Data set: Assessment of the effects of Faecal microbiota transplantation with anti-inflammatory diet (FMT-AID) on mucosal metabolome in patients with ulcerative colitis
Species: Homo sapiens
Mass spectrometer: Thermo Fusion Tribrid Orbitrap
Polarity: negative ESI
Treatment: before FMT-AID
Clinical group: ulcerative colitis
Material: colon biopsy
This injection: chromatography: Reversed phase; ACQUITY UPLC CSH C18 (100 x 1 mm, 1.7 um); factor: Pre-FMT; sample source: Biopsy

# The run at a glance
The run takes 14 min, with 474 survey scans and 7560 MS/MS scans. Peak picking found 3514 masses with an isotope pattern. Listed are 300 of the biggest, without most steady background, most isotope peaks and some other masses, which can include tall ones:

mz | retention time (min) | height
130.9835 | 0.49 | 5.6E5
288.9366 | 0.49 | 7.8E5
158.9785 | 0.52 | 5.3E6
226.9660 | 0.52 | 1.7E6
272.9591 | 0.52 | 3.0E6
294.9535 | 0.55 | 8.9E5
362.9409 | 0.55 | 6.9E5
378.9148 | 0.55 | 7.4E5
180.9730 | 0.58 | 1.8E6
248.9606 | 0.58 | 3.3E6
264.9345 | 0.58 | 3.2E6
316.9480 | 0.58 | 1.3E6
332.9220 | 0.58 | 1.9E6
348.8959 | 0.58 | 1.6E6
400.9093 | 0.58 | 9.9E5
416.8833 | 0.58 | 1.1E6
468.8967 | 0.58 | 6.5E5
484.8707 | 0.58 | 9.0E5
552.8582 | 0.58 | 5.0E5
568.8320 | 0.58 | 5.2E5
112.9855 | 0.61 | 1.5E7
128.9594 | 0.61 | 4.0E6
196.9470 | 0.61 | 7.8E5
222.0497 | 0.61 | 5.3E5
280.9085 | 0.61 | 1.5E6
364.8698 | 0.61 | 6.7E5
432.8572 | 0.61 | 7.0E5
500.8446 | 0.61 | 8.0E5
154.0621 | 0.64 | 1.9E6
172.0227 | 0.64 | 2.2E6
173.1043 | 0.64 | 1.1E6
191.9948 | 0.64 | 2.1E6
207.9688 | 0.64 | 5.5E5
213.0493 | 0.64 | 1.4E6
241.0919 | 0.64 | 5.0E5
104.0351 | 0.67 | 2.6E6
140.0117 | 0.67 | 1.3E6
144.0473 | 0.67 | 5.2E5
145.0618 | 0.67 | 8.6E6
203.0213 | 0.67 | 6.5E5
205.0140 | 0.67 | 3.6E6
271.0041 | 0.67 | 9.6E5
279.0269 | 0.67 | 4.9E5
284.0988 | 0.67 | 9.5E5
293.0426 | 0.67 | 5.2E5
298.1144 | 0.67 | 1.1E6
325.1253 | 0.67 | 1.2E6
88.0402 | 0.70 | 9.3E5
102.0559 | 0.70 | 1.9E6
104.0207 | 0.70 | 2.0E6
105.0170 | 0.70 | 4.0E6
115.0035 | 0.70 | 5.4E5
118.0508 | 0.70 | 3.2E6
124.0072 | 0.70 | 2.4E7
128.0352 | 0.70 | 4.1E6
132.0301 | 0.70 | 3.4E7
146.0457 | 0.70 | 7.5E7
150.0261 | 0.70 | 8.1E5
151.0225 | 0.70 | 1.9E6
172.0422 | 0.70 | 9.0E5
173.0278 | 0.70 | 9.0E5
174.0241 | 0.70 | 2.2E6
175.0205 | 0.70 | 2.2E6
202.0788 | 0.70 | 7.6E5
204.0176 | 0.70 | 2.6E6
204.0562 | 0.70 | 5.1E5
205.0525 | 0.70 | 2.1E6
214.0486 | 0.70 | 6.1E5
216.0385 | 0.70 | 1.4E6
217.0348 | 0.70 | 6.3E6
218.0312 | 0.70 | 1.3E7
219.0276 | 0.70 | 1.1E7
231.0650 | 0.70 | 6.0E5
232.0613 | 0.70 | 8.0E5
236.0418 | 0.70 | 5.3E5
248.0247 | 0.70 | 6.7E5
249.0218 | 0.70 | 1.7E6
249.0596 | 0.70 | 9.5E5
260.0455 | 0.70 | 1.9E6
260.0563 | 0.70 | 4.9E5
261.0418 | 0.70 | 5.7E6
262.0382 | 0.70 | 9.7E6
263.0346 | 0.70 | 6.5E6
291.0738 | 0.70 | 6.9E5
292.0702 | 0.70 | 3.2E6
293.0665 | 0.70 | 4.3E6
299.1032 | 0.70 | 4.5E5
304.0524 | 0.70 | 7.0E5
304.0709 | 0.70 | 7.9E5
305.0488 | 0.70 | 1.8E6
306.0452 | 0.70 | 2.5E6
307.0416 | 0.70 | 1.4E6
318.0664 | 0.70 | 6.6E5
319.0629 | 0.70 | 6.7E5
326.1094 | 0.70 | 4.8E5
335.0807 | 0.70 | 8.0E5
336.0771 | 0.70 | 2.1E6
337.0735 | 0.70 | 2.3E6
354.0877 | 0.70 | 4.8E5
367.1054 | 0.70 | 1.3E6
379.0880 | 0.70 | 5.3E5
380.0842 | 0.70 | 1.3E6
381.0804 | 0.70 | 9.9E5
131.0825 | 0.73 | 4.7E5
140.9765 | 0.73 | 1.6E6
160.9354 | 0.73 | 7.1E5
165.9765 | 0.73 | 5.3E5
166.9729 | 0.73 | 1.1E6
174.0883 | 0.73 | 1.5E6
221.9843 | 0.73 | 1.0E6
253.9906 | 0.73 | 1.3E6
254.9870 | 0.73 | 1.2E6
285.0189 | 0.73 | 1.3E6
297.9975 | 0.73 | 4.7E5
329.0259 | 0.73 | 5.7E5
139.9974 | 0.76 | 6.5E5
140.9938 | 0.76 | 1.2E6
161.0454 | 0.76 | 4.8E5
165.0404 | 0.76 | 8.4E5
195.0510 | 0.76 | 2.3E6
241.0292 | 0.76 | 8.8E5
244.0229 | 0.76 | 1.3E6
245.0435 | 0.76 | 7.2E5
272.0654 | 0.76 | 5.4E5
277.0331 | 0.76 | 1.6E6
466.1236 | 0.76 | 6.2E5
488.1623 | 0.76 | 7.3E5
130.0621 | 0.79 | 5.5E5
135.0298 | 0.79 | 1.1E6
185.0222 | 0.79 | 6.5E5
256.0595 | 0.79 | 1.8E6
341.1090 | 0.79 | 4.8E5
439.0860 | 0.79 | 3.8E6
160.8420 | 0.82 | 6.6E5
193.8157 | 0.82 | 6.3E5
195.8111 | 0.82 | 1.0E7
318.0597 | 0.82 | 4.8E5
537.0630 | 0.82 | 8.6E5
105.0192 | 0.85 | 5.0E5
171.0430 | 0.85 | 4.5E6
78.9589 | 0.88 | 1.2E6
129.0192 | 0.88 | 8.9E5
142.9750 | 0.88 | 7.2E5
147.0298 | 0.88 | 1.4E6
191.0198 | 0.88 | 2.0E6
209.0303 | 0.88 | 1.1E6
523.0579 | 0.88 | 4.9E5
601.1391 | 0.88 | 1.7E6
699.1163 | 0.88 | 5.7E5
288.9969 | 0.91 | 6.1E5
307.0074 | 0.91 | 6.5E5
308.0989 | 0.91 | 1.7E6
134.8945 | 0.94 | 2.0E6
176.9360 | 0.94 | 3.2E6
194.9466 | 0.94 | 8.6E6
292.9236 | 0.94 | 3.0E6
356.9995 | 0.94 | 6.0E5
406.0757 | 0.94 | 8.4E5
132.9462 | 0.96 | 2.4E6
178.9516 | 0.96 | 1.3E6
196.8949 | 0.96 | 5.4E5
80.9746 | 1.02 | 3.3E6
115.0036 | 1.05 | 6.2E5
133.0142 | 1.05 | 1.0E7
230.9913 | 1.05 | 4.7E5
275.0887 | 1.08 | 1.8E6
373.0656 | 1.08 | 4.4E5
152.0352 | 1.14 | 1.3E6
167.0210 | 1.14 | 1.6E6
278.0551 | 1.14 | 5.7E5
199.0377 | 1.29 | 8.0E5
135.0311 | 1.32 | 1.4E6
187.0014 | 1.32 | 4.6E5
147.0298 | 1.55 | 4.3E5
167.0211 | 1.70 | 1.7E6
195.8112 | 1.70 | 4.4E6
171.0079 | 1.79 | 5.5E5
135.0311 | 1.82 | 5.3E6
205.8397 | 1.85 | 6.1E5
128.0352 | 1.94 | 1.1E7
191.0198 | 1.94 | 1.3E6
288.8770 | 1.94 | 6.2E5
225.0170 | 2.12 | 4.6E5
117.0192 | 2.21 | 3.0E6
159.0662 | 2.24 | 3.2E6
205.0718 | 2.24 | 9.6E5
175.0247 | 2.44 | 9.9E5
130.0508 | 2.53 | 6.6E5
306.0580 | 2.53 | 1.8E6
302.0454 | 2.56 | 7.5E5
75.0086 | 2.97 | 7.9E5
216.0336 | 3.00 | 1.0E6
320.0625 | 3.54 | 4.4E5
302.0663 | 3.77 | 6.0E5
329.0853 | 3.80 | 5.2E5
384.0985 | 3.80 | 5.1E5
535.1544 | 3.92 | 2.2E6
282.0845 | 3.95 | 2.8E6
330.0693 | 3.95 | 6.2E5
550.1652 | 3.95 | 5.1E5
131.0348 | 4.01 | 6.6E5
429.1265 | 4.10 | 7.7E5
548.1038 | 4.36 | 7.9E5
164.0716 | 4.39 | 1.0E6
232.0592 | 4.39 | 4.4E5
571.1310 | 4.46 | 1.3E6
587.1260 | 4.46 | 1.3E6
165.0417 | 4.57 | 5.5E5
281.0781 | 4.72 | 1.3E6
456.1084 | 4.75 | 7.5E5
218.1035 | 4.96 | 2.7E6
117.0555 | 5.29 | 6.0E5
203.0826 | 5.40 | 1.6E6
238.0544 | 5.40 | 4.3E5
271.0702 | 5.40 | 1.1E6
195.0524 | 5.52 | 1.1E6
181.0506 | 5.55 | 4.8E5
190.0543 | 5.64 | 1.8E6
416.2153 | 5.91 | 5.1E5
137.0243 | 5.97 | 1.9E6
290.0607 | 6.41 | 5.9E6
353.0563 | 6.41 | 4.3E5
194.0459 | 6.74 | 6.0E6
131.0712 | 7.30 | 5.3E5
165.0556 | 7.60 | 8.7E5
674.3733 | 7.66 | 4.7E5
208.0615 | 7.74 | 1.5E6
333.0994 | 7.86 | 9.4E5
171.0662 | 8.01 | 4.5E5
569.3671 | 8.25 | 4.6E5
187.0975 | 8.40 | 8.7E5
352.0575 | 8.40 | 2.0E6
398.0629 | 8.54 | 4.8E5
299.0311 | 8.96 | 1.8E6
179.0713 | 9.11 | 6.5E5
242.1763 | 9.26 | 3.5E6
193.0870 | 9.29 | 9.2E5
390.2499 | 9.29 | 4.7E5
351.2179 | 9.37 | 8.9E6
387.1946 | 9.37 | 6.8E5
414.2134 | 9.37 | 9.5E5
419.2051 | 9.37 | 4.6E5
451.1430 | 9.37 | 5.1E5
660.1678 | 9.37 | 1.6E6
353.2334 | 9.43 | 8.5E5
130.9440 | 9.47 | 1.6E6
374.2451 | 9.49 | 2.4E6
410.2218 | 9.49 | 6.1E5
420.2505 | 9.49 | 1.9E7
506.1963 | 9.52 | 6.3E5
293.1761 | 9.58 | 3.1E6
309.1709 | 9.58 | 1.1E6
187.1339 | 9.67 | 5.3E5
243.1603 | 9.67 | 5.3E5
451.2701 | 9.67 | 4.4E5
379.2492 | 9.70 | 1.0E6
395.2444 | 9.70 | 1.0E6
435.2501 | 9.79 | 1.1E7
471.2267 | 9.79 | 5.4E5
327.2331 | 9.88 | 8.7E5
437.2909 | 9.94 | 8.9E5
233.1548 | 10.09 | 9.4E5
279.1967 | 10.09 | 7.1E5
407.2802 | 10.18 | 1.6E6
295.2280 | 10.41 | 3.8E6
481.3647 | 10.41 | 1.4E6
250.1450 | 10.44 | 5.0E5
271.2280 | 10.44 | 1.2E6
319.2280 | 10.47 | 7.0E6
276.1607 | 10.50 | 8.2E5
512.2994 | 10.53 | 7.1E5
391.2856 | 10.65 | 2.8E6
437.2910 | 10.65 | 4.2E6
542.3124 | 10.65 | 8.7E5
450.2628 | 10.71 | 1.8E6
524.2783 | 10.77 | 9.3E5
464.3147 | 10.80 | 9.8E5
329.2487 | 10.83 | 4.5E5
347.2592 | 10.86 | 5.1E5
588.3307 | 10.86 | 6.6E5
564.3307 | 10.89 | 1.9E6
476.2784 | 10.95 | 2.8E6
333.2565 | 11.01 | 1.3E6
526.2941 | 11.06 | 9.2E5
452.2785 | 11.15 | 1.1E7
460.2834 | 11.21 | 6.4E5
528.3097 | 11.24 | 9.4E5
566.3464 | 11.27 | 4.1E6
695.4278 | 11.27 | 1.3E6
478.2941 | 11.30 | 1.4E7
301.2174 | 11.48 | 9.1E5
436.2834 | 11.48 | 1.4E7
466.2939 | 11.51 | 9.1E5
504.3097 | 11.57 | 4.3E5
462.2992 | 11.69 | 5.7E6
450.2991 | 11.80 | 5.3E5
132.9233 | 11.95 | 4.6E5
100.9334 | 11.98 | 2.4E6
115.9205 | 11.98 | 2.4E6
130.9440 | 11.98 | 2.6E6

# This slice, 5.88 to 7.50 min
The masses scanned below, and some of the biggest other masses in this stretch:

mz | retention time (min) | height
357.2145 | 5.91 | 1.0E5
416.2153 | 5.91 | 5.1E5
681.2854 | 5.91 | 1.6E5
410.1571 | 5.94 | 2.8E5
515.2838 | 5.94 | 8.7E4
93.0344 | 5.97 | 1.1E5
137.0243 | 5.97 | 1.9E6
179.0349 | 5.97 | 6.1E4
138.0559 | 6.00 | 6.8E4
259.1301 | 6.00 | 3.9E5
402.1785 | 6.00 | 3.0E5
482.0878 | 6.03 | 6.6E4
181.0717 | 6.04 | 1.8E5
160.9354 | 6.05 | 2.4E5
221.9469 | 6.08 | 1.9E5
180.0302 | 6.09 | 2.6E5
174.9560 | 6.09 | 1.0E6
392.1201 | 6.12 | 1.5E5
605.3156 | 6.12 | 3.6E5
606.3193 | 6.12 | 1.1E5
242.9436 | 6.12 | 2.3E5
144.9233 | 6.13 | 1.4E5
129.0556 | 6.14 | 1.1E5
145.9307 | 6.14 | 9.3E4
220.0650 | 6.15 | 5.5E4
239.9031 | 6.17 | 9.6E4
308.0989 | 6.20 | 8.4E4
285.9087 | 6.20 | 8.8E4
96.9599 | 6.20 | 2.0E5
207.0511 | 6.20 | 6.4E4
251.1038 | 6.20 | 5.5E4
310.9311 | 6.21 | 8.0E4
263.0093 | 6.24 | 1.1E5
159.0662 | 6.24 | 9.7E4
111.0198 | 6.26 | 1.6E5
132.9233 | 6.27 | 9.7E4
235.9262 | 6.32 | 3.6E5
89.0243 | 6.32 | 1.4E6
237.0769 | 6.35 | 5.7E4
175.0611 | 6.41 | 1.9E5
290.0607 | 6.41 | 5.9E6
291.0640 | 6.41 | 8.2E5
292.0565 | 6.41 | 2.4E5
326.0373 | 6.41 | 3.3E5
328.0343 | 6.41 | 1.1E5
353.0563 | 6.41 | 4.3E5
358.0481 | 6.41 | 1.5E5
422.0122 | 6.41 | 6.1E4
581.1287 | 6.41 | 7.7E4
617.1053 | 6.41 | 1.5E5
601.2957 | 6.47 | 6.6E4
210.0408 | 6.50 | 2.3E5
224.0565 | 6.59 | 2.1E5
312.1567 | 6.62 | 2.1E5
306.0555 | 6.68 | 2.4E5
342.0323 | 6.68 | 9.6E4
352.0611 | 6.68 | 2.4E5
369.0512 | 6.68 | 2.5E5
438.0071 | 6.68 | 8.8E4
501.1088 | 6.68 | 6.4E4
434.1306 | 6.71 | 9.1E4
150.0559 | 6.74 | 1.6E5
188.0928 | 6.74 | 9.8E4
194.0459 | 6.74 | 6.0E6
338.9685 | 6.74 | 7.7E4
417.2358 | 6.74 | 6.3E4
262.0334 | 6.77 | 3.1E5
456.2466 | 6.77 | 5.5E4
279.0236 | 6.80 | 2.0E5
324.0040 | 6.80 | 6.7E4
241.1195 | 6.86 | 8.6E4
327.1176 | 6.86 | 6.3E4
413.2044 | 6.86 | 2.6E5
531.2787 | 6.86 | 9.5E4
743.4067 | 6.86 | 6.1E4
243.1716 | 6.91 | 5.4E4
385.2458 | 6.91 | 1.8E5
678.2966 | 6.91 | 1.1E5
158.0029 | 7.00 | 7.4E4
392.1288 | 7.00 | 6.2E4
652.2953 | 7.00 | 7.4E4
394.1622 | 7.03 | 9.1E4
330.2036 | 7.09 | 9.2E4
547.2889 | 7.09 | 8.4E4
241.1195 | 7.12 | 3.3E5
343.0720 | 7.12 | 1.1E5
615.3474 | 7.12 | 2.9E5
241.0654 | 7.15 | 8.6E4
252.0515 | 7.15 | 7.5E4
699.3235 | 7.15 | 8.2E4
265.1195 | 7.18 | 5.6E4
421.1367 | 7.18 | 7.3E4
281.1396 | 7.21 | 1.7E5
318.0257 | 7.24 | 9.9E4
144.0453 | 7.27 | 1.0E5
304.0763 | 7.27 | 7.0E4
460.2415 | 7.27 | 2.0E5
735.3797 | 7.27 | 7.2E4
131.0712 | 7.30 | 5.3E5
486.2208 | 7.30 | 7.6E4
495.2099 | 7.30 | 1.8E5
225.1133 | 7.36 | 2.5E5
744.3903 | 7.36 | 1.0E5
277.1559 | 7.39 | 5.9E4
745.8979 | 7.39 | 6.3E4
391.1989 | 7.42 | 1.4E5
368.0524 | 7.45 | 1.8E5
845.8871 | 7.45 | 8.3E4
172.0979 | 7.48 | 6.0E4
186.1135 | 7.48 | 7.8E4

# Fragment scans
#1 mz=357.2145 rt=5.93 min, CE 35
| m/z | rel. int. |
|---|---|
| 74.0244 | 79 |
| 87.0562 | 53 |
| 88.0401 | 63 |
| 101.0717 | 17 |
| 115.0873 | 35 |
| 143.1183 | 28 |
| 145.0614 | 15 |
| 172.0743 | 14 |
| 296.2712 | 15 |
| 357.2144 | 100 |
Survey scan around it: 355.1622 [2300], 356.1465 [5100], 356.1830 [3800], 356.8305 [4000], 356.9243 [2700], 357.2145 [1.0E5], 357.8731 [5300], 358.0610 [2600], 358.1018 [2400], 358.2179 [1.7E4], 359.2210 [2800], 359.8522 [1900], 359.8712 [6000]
Best ion formula, uncertain: C16H29N4O5-.

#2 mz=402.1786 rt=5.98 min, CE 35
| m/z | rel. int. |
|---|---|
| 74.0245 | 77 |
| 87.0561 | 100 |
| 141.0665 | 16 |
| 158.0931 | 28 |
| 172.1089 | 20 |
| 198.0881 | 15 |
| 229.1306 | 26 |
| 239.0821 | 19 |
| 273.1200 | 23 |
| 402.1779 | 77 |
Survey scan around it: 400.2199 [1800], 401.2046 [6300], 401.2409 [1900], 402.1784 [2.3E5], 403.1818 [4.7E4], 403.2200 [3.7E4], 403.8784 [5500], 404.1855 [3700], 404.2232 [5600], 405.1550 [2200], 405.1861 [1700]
Likely formula C19H25N5O5 ([M-H]-, ion C19H24N5O5-). Likely class: Polypeptides.
Chance of each structure for C19H25N5O5 [M-H]-:
- 22% CC(N)C(=O)NC(C)C(=O)NC(Cc1c[nH]c2ccccc12)C(=O)NCC(=O)O (in silico)
- 78% something else

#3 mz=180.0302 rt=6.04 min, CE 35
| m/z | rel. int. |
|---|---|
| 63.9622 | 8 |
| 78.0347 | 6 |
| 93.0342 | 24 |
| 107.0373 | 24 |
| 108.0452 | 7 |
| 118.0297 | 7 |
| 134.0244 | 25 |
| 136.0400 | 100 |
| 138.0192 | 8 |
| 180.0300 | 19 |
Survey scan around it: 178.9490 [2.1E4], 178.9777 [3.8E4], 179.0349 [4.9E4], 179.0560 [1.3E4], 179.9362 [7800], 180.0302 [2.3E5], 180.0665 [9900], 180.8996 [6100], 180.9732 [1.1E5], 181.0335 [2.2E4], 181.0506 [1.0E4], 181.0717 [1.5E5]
The ion is C8H6NO4-.

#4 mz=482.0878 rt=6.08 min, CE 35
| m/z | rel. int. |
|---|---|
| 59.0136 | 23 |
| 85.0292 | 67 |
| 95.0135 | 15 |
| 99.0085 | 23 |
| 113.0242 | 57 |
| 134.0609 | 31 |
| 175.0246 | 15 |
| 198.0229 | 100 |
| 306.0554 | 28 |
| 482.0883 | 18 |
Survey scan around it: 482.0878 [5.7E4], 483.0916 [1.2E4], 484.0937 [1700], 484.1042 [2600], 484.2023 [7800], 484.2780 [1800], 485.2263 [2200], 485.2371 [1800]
Losses from the precursor: C6H8O6 to 306.0554. Best ion formula, uncertain: C19H20N3O10S-.
Chance of each structure for C19H21N3O10S [M-H]-:
- 25% CC(=O)Nc1ccc(S(=O)(=O)Nc2ccc(OC3OC(C(=O)O)C(O)C(O)C3O)cn2)cc1
- 75% something else

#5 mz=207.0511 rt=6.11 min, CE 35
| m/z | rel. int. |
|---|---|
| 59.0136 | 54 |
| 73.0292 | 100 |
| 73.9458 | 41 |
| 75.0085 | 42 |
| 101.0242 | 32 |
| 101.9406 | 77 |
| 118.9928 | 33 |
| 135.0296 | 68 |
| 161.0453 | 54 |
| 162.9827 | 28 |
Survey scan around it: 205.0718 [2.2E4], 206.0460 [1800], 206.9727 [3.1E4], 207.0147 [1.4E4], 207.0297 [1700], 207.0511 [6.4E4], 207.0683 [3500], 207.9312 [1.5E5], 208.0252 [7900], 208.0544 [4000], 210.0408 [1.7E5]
Losses from the precursor: CH2O2 to 161.0453, C5H8O4 to 75.0085. The ion is C7H11O7-. Much of the strong signal is not assigned to this ion.

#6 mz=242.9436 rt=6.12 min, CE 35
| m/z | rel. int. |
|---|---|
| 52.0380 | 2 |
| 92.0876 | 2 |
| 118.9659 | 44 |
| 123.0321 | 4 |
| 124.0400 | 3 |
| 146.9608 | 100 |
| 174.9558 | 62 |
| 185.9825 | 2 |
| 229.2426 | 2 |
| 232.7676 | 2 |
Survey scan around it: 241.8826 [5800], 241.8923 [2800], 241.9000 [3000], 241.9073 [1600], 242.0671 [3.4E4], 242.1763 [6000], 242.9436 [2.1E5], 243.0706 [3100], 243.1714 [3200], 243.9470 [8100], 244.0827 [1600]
Reads as inorganic or metal-containing ion. This scan alone may not settle the call.

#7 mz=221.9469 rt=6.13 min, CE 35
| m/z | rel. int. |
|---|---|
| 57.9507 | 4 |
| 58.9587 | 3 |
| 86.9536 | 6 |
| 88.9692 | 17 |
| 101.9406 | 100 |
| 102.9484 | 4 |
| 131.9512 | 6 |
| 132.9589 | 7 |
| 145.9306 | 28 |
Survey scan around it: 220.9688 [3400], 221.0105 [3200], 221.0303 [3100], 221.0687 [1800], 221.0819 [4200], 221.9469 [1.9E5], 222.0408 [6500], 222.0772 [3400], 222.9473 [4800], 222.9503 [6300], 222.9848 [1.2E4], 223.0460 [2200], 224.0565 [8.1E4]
Reads as inorganic or metal-containing ion.

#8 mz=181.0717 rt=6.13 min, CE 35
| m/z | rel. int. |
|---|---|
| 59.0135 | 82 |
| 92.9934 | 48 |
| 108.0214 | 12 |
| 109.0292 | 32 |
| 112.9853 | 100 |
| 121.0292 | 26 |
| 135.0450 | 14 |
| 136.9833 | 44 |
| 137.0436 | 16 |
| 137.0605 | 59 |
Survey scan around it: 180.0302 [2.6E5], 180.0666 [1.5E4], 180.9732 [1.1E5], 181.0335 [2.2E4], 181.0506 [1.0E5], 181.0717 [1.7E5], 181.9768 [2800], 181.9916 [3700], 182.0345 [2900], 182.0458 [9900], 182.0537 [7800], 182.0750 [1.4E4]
Best ion formula, uncertain: C6H13O6-. Much of the strong signal is not assigned to this ion. The spectrum may be mixed.

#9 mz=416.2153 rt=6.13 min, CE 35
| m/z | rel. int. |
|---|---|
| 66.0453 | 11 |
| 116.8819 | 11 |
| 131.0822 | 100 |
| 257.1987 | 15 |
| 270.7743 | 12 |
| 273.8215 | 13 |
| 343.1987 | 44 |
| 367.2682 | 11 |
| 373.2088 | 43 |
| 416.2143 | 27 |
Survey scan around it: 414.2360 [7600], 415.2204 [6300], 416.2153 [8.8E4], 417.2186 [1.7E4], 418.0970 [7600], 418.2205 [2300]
Losses from the precursor: HNCO to 373.2088. Likely formula C17H31N5O7 ([M-H]-, ion C17H30N5O7-). This scan alone may not settle the call.

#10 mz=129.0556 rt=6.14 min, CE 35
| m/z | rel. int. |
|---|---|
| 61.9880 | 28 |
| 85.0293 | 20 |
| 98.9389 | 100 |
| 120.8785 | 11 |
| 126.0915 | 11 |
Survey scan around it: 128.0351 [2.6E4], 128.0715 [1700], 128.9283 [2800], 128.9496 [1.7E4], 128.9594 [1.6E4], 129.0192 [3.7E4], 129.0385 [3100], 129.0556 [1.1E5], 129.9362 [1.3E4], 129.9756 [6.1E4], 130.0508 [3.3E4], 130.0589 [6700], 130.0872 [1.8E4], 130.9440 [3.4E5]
Best ion formula, uncertain: C6H9O3-. This scan alone may not settle the call. Much of the strong signal is not assigned to this ion.

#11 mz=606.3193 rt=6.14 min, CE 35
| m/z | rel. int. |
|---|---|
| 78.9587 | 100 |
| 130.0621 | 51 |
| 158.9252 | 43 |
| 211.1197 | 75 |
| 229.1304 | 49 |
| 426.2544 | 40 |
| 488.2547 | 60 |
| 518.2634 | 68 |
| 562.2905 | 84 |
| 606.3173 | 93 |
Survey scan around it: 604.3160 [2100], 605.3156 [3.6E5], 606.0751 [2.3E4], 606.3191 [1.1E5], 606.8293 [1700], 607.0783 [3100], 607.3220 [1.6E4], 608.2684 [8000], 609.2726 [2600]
Losses from the precursor: C6H12O6 to 426.2544.

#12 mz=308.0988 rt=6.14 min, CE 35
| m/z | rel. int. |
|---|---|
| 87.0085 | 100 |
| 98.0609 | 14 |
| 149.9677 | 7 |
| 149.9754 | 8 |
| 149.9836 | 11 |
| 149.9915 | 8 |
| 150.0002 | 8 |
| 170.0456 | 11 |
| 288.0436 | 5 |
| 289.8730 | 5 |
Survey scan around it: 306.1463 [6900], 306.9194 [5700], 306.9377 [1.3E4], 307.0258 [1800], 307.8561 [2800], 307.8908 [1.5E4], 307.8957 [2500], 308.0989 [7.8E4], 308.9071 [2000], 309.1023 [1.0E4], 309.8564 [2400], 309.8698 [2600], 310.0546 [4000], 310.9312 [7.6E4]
[M-H]- of C11H19NO9; best candidate, uncertain: N-acetylneuraminate, CC(=O)NC1C(O)CC(O)(C(=O)O)OC1C(O)C(O)CO.
Chance of each structure for C11H19NO9 [M-H]-:
- 66% N-acetylneuraminate, CC(=O)NC1C(O)CC(O)(C(=O)O)OC1C(O)C(O)CO
- 6% Aceneuramic acid, CC(=O)NC(C(O)CC(=O)C(=O)O)C(O)C(O)C(O)CO
- 28% something else

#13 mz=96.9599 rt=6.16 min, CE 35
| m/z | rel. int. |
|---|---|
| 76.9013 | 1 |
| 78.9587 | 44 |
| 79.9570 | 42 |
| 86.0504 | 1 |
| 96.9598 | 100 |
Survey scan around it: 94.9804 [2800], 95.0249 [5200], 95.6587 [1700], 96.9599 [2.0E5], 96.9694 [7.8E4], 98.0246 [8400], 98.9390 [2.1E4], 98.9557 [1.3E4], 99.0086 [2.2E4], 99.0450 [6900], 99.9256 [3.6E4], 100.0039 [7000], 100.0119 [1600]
Reads as inorganic or metal-containing ion.

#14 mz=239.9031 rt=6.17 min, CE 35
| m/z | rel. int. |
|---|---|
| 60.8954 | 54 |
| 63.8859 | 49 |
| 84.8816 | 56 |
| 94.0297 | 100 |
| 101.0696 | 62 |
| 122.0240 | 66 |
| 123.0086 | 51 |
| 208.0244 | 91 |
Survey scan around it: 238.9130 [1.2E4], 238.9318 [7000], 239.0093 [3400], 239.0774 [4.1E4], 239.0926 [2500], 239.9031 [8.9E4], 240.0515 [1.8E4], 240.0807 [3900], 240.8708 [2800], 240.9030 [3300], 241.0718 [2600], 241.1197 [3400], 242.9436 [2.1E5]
Likely iron adduct ion: FeC3H4O7S-. This scan alone may not settle the call.

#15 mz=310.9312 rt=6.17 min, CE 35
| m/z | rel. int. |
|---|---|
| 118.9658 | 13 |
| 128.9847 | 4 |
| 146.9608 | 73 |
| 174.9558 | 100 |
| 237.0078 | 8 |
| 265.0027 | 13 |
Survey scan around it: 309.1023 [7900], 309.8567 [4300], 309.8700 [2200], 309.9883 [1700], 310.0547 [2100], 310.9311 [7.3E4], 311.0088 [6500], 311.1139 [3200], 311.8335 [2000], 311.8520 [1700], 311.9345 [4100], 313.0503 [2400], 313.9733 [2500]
Reads as inorganic or metal-containing ion.

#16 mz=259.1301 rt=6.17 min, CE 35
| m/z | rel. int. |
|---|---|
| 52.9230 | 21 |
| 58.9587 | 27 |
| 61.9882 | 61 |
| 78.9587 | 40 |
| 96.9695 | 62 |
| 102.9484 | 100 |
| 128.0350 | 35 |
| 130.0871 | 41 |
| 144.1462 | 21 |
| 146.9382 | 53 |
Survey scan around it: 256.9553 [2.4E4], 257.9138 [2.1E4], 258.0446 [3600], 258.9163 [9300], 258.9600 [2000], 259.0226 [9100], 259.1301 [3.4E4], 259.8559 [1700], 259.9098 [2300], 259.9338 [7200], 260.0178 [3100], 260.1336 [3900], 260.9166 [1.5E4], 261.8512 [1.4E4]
Losses from the precursor: C5H7NO3 to 130.0871. The ion is C11H19N2O5-. Much of the strong signal is not assigned to this ion.

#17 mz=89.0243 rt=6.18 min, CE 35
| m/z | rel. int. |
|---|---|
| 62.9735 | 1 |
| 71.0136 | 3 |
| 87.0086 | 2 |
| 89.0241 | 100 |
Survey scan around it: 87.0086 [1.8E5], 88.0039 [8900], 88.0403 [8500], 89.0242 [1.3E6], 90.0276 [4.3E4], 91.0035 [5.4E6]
Losses from the precursor: H2O to 71.0136. Best ion formula, uncertain: C3H5O3-.
Chance of each structure for C3H6O3 [M-H]-:
- 8% 1,1-dihydroxypropan-2-one, CC(=O)C(O)O
- 4% Dihydroxyacetone, O=C(CO)CO
- 88% something else

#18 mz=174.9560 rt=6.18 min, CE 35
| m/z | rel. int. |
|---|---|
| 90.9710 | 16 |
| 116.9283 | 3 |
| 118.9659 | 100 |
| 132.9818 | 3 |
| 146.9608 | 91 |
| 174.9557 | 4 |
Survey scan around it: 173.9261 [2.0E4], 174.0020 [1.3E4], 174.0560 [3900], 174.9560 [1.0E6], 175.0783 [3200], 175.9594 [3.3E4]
Likely calcium adduct ion: CaC3H3O6-.

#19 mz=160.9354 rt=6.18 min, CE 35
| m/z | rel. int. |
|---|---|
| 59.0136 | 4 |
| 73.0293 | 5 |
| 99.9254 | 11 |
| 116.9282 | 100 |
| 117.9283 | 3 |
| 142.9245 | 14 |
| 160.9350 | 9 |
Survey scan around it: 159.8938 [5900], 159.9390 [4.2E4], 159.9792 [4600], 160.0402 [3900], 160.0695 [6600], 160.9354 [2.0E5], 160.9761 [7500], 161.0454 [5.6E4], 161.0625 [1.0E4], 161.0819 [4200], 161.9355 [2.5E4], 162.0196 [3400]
Reads as inorganic or metal-containing ion.

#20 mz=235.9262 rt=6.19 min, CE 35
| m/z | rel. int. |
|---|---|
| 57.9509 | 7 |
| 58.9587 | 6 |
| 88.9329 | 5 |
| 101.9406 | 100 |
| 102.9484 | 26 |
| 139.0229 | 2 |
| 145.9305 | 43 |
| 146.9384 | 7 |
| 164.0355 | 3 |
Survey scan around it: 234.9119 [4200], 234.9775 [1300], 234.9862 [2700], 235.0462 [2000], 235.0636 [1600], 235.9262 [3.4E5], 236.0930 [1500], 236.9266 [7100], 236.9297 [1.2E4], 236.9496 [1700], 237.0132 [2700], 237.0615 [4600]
Reads as inorganic or metal-containing ion.

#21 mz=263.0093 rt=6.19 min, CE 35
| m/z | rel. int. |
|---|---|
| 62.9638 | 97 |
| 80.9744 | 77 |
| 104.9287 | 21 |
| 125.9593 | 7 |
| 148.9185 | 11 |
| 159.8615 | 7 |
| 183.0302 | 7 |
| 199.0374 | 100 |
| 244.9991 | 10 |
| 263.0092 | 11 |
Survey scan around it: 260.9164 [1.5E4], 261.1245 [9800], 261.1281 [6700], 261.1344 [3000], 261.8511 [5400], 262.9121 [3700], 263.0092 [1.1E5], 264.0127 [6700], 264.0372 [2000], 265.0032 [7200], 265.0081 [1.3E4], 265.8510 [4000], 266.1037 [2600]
Best ion formula, uncertain: C5H13O8P2-.

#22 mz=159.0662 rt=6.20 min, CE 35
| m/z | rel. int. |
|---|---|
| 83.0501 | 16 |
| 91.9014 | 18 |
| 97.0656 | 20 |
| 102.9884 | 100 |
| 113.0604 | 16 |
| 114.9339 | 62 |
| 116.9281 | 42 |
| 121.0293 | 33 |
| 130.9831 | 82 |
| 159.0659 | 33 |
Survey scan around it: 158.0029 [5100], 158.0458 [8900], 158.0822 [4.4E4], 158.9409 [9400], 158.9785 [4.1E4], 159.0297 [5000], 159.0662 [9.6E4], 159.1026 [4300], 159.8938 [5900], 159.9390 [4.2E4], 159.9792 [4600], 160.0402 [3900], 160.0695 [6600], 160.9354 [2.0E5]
Losses from the precursor: CH2O2 to 113.0604. The ion is C7H11O4-. This scan alone may not settle the call. Much of the strong signal is not assigned to this ion.

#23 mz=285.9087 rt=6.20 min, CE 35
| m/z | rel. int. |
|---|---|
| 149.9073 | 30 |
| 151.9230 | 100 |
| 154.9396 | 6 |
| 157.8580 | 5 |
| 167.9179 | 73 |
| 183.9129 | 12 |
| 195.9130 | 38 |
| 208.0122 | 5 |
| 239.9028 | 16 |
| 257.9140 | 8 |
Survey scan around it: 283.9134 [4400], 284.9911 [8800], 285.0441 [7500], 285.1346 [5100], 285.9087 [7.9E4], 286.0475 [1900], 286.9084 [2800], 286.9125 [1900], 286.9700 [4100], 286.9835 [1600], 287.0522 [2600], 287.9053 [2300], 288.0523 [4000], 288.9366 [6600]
Reads as inorganic or metal-containing ion.

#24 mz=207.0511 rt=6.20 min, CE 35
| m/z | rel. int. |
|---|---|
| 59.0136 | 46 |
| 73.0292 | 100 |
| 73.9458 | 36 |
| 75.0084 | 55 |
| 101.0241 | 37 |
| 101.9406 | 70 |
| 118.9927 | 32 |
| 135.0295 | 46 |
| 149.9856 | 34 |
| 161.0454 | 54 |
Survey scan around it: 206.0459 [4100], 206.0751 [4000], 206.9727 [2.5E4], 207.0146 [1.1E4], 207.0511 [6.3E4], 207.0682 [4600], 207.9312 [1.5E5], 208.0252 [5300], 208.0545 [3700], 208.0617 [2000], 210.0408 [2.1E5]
Losses from the precursor: CH2O2 to 161.0454, C5H8O4 to 75.0084. The ion is C7H11O7-. Much of the strong signal is not assigned to this ion.

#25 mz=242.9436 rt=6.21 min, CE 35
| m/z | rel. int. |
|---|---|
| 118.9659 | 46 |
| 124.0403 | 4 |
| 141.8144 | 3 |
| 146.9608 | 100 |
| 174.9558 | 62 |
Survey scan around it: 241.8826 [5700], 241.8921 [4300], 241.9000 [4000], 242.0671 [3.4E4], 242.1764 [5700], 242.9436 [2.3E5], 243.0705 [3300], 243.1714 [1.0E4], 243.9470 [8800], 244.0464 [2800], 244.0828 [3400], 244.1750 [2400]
Reads as inorganic or metal-containing ion. This scan alone may not settle the call.

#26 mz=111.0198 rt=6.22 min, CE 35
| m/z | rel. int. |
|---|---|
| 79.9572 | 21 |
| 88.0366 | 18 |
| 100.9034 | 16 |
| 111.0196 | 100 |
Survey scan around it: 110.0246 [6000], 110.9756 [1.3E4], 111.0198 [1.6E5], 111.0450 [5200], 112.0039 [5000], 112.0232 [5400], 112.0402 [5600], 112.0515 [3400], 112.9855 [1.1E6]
Best ion formula, uncertain: C4H3N2O2-. This scan alone may not settle the call.

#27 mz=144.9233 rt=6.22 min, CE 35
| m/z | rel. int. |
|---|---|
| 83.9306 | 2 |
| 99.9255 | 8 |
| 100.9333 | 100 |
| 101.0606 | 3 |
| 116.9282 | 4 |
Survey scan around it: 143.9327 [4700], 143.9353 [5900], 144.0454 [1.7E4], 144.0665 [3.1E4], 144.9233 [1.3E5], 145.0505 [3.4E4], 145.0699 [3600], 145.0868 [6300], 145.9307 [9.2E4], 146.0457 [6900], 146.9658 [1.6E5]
Reads as inorganic or metal-containing ion.

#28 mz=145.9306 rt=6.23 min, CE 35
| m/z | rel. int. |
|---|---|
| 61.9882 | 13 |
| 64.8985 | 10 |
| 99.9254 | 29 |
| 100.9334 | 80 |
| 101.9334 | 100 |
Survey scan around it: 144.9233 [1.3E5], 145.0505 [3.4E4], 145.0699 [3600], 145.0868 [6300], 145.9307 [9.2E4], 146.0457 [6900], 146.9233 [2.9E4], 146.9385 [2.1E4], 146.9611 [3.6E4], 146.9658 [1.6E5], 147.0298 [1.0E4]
Reads as inorganic or metal-containing ion.

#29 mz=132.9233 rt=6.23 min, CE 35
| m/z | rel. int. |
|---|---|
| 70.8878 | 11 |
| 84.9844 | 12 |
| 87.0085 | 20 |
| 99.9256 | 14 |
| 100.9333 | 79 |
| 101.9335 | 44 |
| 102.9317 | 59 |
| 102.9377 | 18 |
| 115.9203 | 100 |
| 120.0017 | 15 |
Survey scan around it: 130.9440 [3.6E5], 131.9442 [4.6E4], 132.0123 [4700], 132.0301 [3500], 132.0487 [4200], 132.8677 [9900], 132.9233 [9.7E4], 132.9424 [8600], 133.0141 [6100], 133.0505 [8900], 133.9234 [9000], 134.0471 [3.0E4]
Reads as inorganic or metal-containing ion.

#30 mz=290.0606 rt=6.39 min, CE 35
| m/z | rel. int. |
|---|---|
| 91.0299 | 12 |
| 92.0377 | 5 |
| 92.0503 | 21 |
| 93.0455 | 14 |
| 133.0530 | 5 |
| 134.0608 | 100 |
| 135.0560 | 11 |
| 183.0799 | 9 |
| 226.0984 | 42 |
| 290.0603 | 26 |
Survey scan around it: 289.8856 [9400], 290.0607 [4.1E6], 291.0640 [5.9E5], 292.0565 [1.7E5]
The ion is C13H12N3O3S-.

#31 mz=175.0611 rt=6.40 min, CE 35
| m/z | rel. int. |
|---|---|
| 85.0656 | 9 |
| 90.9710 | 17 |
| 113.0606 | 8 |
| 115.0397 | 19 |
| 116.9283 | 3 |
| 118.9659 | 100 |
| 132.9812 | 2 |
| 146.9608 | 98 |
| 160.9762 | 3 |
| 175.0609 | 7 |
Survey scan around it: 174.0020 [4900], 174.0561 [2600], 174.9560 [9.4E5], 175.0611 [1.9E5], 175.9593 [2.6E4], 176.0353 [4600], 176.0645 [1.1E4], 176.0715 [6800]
The ion is C7H11O5-. Much of the strong signal is not assigned to this ion. The spectrum may be mixed.

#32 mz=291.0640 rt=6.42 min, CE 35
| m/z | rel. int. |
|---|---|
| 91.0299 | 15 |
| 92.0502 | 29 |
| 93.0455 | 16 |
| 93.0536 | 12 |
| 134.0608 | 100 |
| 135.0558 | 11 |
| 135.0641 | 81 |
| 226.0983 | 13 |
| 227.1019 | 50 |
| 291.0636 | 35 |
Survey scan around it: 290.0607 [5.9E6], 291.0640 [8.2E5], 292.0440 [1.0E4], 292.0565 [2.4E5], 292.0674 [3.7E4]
Likely CC(=O)Nc1ccc(S(=O)(=O)Nc2ccccn2)cc1 (C13H13N3O3S, [M-H]-). The selected precursor is its M+1 isotope peak.

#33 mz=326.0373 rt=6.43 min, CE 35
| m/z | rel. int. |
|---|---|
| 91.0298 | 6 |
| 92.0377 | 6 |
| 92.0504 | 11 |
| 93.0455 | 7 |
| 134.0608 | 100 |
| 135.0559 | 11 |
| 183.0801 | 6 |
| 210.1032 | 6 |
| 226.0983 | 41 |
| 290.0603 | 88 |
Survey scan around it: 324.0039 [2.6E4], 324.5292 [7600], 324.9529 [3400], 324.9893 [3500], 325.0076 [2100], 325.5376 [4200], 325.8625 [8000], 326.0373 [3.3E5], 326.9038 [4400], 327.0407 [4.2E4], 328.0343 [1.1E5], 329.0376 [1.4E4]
Comes out with scan 30, and the two masses fit one molecule, C13H13N3O3S, as [M-H]- there and [M+Cl]- here. Losses from the precursor: HCl to 290.0603. Likely CC(=O)Nc1ccc(S(=O)(=O)Nc2ccccn2)cc1 (C13H13N3O3S, [M+Cl]-). Likely class: Benzene and substituted derivatives.
Chance of each structure for C13H13N3O3S [M+Cl]-:
- 77% CC(=O)Nc1ccc(S(=O)(=O)Nc2ccccn2)cc1
- 23% something else

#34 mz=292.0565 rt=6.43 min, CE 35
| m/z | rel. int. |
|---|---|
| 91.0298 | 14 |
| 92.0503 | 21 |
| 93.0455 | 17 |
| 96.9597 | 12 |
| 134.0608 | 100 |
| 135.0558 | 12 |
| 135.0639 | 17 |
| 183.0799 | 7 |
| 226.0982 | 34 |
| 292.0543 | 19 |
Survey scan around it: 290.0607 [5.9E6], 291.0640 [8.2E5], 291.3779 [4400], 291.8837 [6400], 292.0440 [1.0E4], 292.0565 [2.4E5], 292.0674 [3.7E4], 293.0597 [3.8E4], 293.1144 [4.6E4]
Not annotated.

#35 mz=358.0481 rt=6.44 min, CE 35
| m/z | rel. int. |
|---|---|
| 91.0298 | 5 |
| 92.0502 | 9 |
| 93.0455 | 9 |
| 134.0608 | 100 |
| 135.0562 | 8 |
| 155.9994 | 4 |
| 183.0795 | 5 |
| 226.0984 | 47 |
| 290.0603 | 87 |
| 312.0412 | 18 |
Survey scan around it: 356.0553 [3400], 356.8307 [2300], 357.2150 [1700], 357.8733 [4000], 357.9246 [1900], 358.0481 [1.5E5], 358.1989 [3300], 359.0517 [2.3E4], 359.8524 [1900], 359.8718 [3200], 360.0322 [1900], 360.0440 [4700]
Appears at about the same time as scan 33, and together they fit one molecule, C13H13N3O3S, as [M+Cl]- there and [M-H+HCOONa]- here. So this ion is probably C14H13N3NaO5S-.

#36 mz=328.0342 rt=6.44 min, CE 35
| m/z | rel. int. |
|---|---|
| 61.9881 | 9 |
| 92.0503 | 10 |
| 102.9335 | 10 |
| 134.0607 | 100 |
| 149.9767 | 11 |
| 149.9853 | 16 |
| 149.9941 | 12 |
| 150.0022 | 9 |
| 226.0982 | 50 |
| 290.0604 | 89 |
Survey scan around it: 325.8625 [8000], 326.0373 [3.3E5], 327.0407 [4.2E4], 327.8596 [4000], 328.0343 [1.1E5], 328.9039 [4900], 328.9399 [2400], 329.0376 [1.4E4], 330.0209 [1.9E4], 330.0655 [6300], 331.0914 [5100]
Likely CC(=O)Nc1ccc(S(=O)(=O)Nc2ccccn2)cc1 (C13H13N3O3S, [M+Cl]-). Likely class: Benzene and substituted derivatives. The selected precursor is its M+2 isotope peak.

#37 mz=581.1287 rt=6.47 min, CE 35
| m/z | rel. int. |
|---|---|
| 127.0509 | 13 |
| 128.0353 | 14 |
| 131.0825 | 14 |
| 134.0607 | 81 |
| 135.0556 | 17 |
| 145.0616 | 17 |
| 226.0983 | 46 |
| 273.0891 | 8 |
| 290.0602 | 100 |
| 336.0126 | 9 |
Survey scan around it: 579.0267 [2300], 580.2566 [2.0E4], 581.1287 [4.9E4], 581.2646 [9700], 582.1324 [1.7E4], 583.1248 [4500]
Comes out with scan 33, and together they fit one molecule, C13H13N3O3S, as [M+Cl]- there and [2M-H]- here. So this ion is probably C26H25N6O6S2-.

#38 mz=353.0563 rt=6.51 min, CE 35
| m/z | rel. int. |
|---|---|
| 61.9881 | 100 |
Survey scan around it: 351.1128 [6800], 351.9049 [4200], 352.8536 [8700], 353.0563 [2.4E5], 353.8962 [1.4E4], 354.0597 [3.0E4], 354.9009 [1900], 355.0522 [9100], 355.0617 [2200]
Comes out with scan 33, and the two masses fit one molecule, C13H13N3O3S, as [M+Cl]- there and [M+NO3]- here. So this ion is probably C13H13N4O6S-.

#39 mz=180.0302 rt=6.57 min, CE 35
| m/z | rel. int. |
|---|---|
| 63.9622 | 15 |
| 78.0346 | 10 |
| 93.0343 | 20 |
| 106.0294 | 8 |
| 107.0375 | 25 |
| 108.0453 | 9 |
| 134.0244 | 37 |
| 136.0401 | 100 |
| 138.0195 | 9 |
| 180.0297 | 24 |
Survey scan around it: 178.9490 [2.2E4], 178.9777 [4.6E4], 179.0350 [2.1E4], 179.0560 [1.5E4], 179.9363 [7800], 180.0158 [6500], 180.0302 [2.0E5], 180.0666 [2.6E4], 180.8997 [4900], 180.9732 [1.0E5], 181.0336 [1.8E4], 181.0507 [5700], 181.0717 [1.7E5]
The ion is C8H6NO4-.

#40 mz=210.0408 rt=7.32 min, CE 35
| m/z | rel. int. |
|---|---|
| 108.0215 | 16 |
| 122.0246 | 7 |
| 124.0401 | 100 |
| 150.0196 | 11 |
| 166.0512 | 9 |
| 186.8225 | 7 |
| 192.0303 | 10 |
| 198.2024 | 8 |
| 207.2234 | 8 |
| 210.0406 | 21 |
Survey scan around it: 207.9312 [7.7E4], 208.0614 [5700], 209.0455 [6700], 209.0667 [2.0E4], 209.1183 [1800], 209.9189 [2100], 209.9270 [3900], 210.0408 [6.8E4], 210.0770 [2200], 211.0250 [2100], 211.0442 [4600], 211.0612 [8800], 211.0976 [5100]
The ion is C9H8NO5-.

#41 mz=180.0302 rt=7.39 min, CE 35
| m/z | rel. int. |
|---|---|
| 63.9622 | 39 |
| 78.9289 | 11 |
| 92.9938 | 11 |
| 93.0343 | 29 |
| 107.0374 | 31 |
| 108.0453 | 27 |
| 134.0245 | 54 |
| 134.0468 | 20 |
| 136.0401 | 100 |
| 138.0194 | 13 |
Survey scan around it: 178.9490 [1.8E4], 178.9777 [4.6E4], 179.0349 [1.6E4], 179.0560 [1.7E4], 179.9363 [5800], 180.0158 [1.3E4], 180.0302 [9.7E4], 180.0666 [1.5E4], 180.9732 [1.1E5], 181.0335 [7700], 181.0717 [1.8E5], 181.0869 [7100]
The ion is C8H6NO4-.

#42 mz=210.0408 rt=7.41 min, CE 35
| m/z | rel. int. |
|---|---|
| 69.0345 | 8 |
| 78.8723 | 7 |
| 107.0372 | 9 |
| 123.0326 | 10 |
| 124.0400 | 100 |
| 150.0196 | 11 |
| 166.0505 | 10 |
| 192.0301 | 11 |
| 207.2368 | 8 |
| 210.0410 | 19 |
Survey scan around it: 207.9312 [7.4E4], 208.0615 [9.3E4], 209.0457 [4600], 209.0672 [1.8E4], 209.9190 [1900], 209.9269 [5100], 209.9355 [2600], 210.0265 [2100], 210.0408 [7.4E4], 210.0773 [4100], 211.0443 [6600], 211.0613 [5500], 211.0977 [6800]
The ion is C9H8NO5-. Likely class: Benzene and substituted derivatives.

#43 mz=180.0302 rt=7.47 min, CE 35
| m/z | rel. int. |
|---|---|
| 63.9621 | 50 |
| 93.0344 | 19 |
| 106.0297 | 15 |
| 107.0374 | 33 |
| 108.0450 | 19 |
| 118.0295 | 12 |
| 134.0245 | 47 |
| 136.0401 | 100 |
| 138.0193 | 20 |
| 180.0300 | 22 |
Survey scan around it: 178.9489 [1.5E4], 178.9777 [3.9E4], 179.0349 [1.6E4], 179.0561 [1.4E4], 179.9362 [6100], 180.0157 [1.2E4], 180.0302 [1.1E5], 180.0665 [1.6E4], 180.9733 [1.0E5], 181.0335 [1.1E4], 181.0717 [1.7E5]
The ion is C8H6NO4-.

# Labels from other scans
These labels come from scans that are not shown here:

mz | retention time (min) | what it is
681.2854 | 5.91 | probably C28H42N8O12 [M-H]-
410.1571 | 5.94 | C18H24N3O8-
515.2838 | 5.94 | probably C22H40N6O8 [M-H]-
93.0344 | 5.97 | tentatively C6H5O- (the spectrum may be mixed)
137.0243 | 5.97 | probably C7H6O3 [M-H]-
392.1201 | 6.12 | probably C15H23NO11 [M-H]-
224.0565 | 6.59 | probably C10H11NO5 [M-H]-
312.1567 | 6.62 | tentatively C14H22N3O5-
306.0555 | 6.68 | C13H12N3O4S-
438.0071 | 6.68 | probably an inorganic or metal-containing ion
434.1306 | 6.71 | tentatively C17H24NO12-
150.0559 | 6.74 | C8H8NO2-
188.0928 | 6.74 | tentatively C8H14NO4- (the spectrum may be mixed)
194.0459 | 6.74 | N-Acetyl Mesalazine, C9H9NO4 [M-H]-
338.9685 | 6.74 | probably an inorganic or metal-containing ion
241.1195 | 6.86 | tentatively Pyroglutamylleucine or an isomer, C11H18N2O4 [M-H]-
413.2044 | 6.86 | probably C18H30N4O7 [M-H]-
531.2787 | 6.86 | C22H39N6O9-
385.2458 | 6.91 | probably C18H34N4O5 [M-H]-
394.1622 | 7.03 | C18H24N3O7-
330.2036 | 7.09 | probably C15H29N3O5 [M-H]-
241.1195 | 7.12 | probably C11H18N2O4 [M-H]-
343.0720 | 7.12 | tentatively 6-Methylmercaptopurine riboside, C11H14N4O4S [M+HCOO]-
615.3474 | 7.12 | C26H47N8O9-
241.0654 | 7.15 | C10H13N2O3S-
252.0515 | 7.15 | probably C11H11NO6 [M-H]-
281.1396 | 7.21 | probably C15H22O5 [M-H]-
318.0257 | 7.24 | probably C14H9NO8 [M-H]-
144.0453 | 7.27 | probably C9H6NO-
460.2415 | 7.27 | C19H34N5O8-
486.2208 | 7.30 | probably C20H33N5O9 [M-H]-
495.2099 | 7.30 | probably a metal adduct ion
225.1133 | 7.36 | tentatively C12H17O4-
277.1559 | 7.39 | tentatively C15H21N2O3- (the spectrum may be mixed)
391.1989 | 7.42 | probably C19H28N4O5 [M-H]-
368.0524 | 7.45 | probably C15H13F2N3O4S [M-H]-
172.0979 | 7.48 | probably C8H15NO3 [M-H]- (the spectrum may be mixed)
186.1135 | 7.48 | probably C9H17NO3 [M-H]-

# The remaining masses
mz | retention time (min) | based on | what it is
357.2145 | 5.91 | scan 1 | tentatively C16H29N4O5-
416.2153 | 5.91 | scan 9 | probably C17H31N5O7 [M-H]-
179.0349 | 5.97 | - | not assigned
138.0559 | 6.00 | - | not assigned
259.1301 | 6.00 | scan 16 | probably C11H19N2O5- (the spectrum may be mixed)
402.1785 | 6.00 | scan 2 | probably C19H25N5O5 [M-H]-
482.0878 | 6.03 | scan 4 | tentatively C19H20N3O10S-
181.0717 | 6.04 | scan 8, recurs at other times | tentatively C6H13O6- (the spectrum may be mixed) (perhaps background, or a peak's tail)
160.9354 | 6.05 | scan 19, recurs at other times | probably an inorganic or metal-containing ion (perhaps background, or a peak's tail)
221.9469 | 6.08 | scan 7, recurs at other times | probably an inorganic or metal-containing ion (perhaps background, or a peak's tail)
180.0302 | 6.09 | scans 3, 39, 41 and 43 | C8H6NO4-
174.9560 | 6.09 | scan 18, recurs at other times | probably a calcium adduct ion (perhaps background, or a peak's tail)
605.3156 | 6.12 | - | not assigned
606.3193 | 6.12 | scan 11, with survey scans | probably an isotope peak of 605.3156
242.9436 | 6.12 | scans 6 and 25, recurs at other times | probably an inorganic or metal-containing ion (perhaps background, or a peak's tail)
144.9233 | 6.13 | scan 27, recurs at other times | probably an inorganic or metal-containing ion (perhaps background, or a peak's tail)
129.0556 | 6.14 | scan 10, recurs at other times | tentatively C6H9O3- (the spectrum may be mixed) (perhaps background, or a peak's tail)
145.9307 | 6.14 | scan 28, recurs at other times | probably an inorganic or metal-containing ion (perhaps background, or a peak's tail)
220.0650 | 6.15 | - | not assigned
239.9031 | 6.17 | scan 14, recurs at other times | probably an iron adduct ion (perhaps background, or a peak's tail)
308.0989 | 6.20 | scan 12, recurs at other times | tentatively N-acetylneuraminate, C11H19NO9 [M-H]- (perhaps background, or a peak's tail)
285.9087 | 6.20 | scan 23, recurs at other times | probably an inorganic or metal-containing ion (perhaps background, or a peak's tail)
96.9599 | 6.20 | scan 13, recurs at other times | probably an inorganic or metal-containing ion (perhaps background, or a peak's tail)
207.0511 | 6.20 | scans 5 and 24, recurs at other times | probably C7H11O7- (the spectrum may be mixed) (perhaps background, or a peak's tail)
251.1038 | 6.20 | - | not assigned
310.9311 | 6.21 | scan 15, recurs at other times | probably an inorganic or metal-containing ion (perhaps background, or a peak's tail)
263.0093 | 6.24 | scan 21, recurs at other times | tentatively C5H13O8P2- (perhaps background, or a peak's tail)
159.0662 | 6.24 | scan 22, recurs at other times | probably C7H11O4- (the spectrum may be mixed) (perhaps background, or a peak's tail)
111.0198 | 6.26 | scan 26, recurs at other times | tentatively C4H3N2O2- (perhaps background, or a peak's tail)
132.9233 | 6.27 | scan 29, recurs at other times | probably an inorganic or metal-containing ion (perhaps background, or a peak's tail)
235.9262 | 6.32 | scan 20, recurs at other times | probably an inorganic or metal-containing ion (perhaps background, or a peak's tail)
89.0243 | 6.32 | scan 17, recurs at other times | tentatively C3H5O3- (perhaps background, or a peak's tail)
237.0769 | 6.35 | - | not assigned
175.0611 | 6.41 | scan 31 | probably C7H11O5- (the spectrum may be mixed)
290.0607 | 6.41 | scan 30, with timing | probably [M-H]- of the molecule that gives 326.0373 (likely CC(=O)Nc1ccc(S(=O)(=O)Nc2ccccn2)cc1)
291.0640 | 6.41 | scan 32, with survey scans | probably an isotope peak of 290.0607
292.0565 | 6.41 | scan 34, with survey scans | probably an isotope peak of 290.0607
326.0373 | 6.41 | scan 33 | likely CC(=O)Nc1ccc(S(=O)(=O)Nc2ccccn2)cc1, C13H13N3O3S [M+Cl]-
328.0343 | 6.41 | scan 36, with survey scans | probably an isotope peak of 326.0373
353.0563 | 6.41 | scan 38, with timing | probably [M+NO3]- of the molecule that gives 326.0373 (likely CC(=O)Nc1ccc(S(=O)(=O)Nc2ccccn2)cc1)
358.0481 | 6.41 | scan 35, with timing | probably [M-H+HCOONa]- of the molecule that gives 326.0373 (likely CC(=O)Nc1ccc(S(=O)(=O)Nc2ccccn2)cc1)
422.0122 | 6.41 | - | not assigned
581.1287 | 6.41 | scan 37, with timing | probably [2M-H]- of the molecule that gives 326.0373 (likely CC(=O)Nc1ccc(S(=O)(=O)Nc2ccccn2)cc1)
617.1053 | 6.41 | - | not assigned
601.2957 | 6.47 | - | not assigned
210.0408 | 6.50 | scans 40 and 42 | C9H8NO5-
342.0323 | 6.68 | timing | probably [M+Cl]- of the molecule that gives 306.0555 (C13H13N3O4S)
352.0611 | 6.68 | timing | probably [M+HCOO]- of the molecule that gives 306.0555 (C13H13N3O4S)
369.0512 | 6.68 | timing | probably [M+NO3]- of the molecule that gives 306.0555 (C13H13N3O4S)
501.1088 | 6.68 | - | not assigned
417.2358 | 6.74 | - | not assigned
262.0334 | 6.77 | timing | probably [M-H+HCOONa]- of the molecule that gives 194.0459 (N-Acetyl Mesalazine)
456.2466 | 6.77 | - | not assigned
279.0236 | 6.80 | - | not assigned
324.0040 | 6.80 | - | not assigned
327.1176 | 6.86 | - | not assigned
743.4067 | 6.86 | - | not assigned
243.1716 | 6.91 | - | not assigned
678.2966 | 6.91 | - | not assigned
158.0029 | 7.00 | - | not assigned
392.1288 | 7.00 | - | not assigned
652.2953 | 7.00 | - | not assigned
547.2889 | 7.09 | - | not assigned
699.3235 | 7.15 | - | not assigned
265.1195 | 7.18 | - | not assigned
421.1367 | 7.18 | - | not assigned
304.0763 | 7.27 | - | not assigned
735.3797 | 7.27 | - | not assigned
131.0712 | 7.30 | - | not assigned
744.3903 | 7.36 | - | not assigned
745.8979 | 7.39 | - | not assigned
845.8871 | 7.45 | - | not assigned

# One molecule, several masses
- At 6.41 min, 5 masses probably come from one molecule, likely CC(=O)Nc1ccc(S(=O)(=O)Nc2ccccn2)cc1 (C13H13N3O3S): 326.0373 [M+Cl]-, 290.0607 [M-H]-, 353.0563 [M+NO3]-, 358.0481 [M-H+HCOONa]- and 581.1287 [2M-H]-.
- At 6.68 min, 4 masses probably come from one molecule, C13H13N3O4S: 306.0555 [M-H]-, 352.0611 [M+HCOO]-, 342.0323 [M+Cl]- and 369.0512 [M+NO3]-.
- At 6.74 min, 2 masses probably come from one molecule, N-Acetyl Mesalazine (C9H9NO4): 194.0459 [M-H]- and 262.0334 [M-H+HCOONa]-.